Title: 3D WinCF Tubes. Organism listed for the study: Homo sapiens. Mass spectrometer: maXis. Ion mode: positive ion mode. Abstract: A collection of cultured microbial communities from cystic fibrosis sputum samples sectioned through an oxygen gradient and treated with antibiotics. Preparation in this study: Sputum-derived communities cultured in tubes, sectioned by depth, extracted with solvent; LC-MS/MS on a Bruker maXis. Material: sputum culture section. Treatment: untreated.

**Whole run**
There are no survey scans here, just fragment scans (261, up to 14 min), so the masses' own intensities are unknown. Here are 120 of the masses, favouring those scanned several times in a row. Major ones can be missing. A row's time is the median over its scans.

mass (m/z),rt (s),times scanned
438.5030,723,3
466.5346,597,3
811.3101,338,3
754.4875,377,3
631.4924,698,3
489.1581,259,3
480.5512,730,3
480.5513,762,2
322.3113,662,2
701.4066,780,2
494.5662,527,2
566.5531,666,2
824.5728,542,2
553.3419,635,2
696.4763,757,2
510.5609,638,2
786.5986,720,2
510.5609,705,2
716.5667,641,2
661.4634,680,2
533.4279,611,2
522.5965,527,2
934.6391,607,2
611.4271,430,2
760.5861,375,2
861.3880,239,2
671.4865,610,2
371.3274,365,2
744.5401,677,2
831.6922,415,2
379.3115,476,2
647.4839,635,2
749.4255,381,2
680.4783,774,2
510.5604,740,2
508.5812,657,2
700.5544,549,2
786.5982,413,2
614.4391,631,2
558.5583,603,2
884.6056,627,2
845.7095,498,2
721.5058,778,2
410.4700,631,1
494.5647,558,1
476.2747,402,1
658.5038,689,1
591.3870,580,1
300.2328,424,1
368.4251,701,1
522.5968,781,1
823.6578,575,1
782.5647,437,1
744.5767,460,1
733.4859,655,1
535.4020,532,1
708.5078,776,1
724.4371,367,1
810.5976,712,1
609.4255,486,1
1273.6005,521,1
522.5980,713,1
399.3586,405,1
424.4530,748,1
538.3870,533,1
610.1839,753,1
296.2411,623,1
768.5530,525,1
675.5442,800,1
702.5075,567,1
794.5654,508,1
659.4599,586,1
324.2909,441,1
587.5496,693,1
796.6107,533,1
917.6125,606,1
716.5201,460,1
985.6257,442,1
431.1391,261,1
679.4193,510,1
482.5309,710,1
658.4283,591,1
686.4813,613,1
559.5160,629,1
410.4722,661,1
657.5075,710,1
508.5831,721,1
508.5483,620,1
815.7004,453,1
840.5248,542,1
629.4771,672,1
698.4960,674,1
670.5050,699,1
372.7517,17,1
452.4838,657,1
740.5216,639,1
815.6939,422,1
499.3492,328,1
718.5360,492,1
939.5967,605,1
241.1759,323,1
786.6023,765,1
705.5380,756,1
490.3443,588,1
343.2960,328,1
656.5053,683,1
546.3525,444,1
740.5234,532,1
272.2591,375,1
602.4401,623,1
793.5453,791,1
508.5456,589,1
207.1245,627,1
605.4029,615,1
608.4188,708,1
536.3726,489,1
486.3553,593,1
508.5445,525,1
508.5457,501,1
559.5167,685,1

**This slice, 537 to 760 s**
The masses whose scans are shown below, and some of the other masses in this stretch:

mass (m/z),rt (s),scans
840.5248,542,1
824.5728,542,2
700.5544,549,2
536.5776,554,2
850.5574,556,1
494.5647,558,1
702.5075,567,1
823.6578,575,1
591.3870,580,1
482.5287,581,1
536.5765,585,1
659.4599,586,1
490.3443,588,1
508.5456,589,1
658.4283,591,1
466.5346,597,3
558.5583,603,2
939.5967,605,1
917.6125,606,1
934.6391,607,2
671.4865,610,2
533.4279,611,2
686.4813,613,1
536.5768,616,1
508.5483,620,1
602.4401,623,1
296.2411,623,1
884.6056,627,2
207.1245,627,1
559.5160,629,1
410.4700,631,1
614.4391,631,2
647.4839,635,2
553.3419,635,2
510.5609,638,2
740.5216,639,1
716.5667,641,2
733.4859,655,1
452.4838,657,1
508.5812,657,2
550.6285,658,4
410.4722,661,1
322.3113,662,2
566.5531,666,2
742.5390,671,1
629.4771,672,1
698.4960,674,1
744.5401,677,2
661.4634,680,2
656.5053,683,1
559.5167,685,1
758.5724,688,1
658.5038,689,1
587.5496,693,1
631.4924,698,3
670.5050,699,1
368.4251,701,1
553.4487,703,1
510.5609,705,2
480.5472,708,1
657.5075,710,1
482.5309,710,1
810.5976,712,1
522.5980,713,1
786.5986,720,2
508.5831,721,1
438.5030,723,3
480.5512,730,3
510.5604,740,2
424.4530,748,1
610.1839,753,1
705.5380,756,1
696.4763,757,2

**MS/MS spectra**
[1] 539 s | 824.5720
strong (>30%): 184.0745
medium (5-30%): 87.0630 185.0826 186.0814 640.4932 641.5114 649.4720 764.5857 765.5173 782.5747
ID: Likely formula C46H82NO9P ([M+H]+, ion C46H83NO9P+). Class: Glycerophospholipids. A better scan would help confirm this.

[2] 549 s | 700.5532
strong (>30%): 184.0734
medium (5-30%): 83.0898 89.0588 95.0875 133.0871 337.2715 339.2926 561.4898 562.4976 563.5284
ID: By mass alone: 89.0588 C4H9O2+. No confident formula. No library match.

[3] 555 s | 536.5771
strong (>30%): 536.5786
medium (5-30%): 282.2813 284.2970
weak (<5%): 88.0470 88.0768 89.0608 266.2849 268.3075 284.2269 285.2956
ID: Best ion formula, uncertain: C36H74NO+. A better scan would help confirm this.

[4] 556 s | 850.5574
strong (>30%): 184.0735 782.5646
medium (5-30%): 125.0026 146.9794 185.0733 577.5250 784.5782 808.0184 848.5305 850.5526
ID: A weak lead: PS 41:6, C47H80NO10P, [M+H]+.
Assigned peaks:
  577.5250 C34H74O4P+
  850.5526 C47H81NO10P+ precursor

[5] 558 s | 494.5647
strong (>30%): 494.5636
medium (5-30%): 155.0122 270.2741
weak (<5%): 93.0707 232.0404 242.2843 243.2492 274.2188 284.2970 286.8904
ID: Best ion formula, uncertain: C34H72N+.

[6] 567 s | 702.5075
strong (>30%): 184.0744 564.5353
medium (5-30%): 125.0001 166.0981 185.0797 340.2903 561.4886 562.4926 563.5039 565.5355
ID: Best ion formula, uncertain: C38H73NO8P+.
Assigned peaks:
  125.0001 C2H6O4P+
  561.4886 C36H65O4+
  562.4926 C32H69NO4P+
  563.5039 C36H67O4+
  564.5353 C36H70NO3+

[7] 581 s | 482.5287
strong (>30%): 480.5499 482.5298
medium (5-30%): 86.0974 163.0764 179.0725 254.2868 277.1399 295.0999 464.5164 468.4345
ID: Precursor loses H2O to 464.5164. By mass alone: 86.0974 C5H12N+. Often a marker: 86.0974 (leucine or isoleucine immonium); isomers are possible. No confident formula. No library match.

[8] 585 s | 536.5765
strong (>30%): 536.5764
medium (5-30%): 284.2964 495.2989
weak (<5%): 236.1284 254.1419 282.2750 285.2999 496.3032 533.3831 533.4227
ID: Best ion formula, uncertain: C36H74NO+. A better scan would help confirm this.

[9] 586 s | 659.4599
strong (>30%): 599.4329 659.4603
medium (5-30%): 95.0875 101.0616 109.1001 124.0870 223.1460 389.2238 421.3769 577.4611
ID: Likely formula C36H64N2O7 ([M+Na]+, ion C36H64N2NaO7+). A better scan would help confirm this.
Assigned peaks:
  109.1001 C8H13+
  599.4329 C34H60N2NaO5+ loss of C2H4O2
  659.4603 C36H64N2NaO7+ precursor

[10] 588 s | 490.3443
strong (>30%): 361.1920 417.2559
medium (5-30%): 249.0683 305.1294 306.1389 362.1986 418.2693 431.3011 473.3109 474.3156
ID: Best ion formula, uncertain: C31H44N3O2+. A better scan would help confirm this.
Assigned peaks:
  305.1294 C19H17N2O2+
  361.1920 C23H25N2O2+
  417.2559 C27H33N2O2+ loss of C4H11N
  418.2693 C28H36NO2+ loss of C3H8N2
  431.3011 C29H39N2O+ loss of C2H5NO
  473.3109 C31H41N2O2+ loss of NH3

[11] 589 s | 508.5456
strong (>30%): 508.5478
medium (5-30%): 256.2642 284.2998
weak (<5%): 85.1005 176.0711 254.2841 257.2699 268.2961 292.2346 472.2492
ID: Best ion formula, uncertain: C34H70NO+. A better scan would help confirm this.

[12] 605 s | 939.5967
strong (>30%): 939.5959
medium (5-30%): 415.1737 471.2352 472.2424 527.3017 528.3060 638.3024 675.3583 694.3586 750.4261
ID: Tentatively CC(C)(C)c1cc(CCC(=O)OCC(CO)(COC(=O)CCc2cc(C(C)(C)C)c(O)c(C(C)(C)C)c2)COC(=O)CCc2cc(C(C)(C)C)c(O)c(C(C)(C)C)c2)cc(C(C)(C)C)c1O (C56H84O10, [M+Na]+). Another ion of the same compound would help confirm this.
Assigned peaks:
  527.3017 C31H43O7+
  939.5959 C56H84NaO10+ precursor

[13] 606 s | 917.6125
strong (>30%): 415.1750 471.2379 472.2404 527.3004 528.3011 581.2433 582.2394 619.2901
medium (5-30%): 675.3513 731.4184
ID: Appears at about the same time as scan 12, and the two masses fit one molecule, C56H84O10, as [M+Na]+ there and [M+H]+ here. Tentatively CC(C)(C)c1cc(CCC(=O)OCC(CO)(COC(=O)CCc2cc(C(C)(C)C)c(O)c(C(C)(C)C)c2)COC(=O)CCc2cc(C(C)(C)C)c(O)c(C(C)(C)C)c2)cc(C(C)(C)C)c1O (C56H84O10, [M+H]+). A better scan would help confirm this.
Assigned peaks:
  415.1750 C23H27O7+
  471.2379 C27H35O7+
  527.3004 C31H43O7+
  619.2901 C36H43O9+
  675.3513 C40H51O9+
  731.4184 C44H59O9+
Structure candidates for C56H84O10 [M+H]+, most likely first:
  0.67 CC(C)(C)c1cc(CCC(=O)OCC(CO)(COC(=O)CCc2cc(C(C)(C)C)c(O)c(C(C)(C)C)c2)COC(=O)CCc2cc(C(C)(C)C)c(O)c(C(C)(C)C)c2)cc(C(C)(C)C)c1O
  0.33 something else

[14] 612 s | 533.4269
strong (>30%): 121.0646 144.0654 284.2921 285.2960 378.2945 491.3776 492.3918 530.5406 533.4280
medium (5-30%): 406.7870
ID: Precursor loses C3H6 to 491.3776. By mass alone: 144.0654 C6H10NO3+. No confident formula. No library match.

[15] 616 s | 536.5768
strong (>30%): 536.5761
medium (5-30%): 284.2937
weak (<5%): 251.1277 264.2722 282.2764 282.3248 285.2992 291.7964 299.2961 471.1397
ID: Likely formula C36H73NO ([M+H]+, ion C36H74NO+).
Assigned peaks:
  282.2764 C18H36NO+
  284.2937 C18H38NO+
  536.5761 C36H74NO+ precursor
Structure candidates for C36H73NO [M+H]+, most likely first:
  0.40 N-octadecyloctadecanamide, CCCCCCCCCCCCCCCCCCNC(=O)CCCCCCCCCCCCCCCCC
  0.04 16-methyl-N-(16-methylheptadecyl)heptadecanamide, CC(C)CCCCCCCCCCCCCCCNC(=O)CCCCCCCCCCCCCCC(C)C
  0.56 something else

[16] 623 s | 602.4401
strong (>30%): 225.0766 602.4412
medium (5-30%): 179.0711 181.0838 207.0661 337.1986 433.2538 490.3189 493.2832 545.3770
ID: Formula candidates: C36H60NO6+, score 0.41. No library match.

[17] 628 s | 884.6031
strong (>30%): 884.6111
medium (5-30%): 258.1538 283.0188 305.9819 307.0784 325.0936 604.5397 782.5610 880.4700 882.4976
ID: A weak lead: Hex2Cer 34:1;O2, C46H87NO13, [M+Na]+. Another ion of the same compound would help confirm this.
Assigned peaks:
  782.5610 C40H80NO13+
  884.6111 C46H87NNaO13+ precursor

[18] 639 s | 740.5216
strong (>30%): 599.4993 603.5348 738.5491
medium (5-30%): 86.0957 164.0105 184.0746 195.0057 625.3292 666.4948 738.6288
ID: Best ion formula, uncertain: C41H75NO8P+.
Assigned peaks:
  86.0957 C5H12N+
  164.0105 C4H7NO4P+
  599.4993 C39H67O4+
  603.5348 C39H71O4+

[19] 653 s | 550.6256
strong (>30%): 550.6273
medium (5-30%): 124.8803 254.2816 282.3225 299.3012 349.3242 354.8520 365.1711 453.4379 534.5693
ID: Best ion formula, uncertain: C38H80N+. A better scan would help confirm this.

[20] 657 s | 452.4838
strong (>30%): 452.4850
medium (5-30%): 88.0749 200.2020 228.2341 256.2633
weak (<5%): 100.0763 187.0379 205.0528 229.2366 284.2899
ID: Best ion formula, uncertain: C30H62NO+.

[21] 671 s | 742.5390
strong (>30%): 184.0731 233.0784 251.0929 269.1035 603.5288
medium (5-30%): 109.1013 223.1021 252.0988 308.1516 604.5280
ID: Best ion formula, uncertain: C41H77NO8P+.
Assigned peaks:
  109.1013 C8H13+
  604.5280 C38H70NO4+

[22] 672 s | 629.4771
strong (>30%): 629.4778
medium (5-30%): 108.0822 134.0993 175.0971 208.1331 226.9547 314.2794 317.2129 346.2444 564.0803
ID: Best ion formula, uncertain: C37H66NaO6+. Another ion of the same compound would help confirm this.

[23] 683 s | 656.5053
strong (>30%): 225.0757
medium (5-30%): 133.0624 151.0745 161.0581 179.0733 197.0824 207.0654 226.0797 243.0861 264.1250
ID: Likely formula C37H66O8 ([M+NH4]+, ion C37H70NO8+).
Assigned peaks:
  151.0745 C9H11O2+
  161.0581 C10H9O2+
  207.0654 C11H11O4+
  225.0757 C11H13O5+
  243.0861 C11H15O6+

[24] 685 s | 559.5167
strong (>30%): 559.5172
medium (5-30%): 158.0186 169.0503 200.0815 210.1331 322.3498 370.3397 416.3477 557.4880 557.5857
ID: Best ion formula, uncertain: C34H68N2NaO2+. Another ion of the same compound would help confirm this.

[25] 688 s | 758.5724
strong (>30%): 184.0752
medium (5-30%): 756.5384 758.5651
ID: Probably PC 34:2, C42H80NO8P, as [M+H]+.

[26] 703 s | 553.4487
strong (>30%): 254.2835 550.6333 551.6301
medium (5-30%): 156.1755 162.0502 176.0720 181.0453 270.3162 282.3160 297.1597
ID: Best ion formula, uncertain: C33H61O6+. A better scan would help confirm this. Much of the strong signal is not assigned to this ion.

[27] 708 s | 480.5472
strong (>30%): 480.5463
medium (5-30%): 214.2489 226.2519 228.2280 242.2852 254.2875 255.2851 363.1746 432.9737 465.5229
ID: Best ion formula, uncertain: C33H70N+. A better scan would help confirm this.

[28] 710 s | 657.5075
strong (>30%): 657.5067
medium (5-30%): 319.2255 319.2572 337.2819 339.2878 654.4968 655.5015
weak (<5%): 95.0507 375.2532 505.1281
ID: Best ion formula, uncertain: C39H70NaO6+. Another ion of the same compound would help confirm this.

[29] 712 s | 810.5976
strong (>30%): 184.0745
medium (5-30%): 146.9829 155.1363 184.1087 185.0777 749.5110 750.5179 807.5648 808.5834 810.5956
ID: Likely formula C46H84NO8P ([M+H]+, ion C46H85NO8P+). Class: Glycerophospholipids.
Assigned peaks:
  146.9829 C4H4O4P+
  184.1087 C6H19NO3P+
  810.5956 C46H85NO8P+ precursor

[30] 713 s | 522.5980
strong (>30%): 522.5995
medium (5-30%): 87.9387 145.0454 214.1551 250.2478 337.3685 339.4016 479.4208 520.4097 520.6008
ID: Best ion formula, uncertain: C36H76N+.

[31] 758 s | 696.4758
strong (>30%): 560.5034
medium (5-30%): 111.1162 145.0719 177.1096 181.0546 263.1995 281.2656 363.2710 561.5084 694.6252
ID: By mass alone: 111.1162 C8H15+. No confident formula. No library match.

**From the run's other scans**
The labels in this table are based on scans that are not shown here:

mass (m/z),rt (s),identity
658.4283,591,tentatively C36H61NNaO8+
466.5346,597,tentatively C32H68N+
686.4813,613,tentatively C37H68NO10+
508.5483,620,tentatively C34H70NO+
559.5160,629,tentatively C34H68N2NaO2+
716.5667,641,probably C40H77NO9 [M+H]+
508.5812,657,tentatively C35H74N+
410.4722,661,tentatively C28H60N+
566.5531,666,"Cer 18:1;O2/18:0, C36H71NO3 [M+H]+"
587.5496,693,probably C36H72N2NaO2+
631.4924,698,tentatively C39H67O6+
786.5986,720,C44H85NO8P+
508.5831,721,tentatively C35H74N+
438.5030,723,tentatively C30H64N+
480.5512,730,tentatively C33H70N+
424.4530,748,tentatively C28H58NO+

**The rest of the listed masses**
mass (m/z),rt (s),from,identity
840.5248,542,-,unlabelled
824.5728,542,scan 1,probably C46H82NO9P [M+H]+
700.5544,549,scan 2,unlabelled
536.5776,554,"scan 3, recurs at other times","tentatively C36H74NO+ (perhaps background, or a peak's tail)"
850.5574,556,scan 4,"tentatively PS 41:6, C47H80NO10P [M+H]+"
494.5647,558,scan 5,tentatively C34H72N+
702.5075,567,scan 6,tentatively C38H73NO8P+
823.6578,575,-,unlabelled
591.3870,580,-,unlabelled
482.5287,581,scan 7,unlabelled
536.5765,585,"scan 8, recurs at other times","tentatively C36H74NO+ (perhaps background, or a peak's tail)"
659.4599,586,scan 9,probably C36H64N2O7 [M+Na]+
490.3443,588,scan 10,tentatively C31H44N3O2+
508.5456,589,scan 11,tentatively C34H70NO+
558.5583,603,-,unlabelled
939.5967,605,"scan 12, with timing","probably [M+Na]+ of the molecule that gives 917.6125 (C56H84O10), usually a lab contaminant"
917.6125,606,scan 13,"tentatively CC(C)(C)c1cc(CCC(=O)OCC(CO)(COC(=O)CCc2cc(C(C)(C)C)c(O)c(C(C)(C)C)c2)COC(=O)CCc2cc(C(C)(C)C)c(O)c(C(C)(C)C)c2)cc(C(C)(C)C)c1O, C56H84O10 [M+H]+, usually a lab contaminant"
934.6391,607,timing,"probably [M+NH4]+ of the molecule that gives 917.6125 (C56H84O10), usually a lab contaminant"
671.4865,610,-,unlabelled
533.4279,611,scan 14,unlabelled
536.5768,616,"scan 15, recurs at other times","probably C36H73NO [M+H]+ (perhaps background, or a peak's tail)"
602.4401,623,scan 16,unlabelled
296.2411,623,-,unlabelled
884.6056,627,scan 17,"tentatively Hex2Cer 34:1;O2, C46H87NO13 [M+Na]+"
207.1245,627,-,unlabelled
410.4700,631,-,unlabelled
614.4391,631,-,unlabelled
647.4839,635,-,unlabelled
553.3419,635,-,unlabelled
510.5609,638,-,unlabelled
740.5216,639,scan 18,tentatively C41H75NO8P+
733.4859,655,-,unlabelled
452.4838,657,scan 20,tentatively C30H62NO+
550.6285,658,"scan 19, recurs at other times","tentatively C38H80N+ (perhaps background, or a peak's tail)"
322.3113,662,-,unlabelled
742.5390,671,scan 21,tentatively C41H77NO8P+
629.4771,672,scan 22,tentatively C37H66NaO6+
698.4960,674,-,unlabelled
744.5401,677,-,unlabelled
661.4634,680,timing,probably [M+Na]+ of the molecule that gives 656.5053 (C37H66O8)
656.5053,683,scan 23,probably C37H66O8 [M+NH4]+
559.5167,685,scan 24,tentatively C34H68N2NaO2+
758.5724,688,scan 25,"likely PC 34:2, C42H80NO8P [M+H]+"
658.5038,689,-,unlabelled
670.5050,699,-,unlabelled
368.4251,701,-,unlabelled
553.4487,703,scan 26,tentatively C33H61O6+ (the spectrum may be mixed)
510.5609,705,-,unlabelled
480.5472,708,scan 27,tentatively C33H70N+
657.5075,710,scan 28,tentatively C39H70NaO6+
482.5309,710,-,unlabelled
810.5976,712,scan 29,probably C46H84NO8P [M+H]+
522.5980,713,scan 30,tentatively C36H76N+
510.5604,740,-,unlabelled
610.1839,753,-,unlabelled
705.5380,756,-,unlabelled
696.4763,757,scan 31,unlabelled

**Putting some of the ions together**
- At 606 s, 3 masses probably come from one molecule, tentatively CC(C)(C)c1cc(CCC(=O)OCC(CO)(COC(=O)CCc2cc(C(C)(C)C)c(O)c(C(C)(C)C)c2)COC(=O)CCc2cc(C(C)(C)C)c(O)c(C(C)(C)C)c2)cc(C(C)(C)C)c1O (C56H84O10), usually a lab contaminant: 917.6125 [M+H]+, 939.5967 [M+Na]+ and 934.6391 [M+NH4]+.
- At 683 s, 2 masses probably come from one molecule, C37H66O8: 656.5053 [M+NH4]+ and 661.4634 [M+Na]+.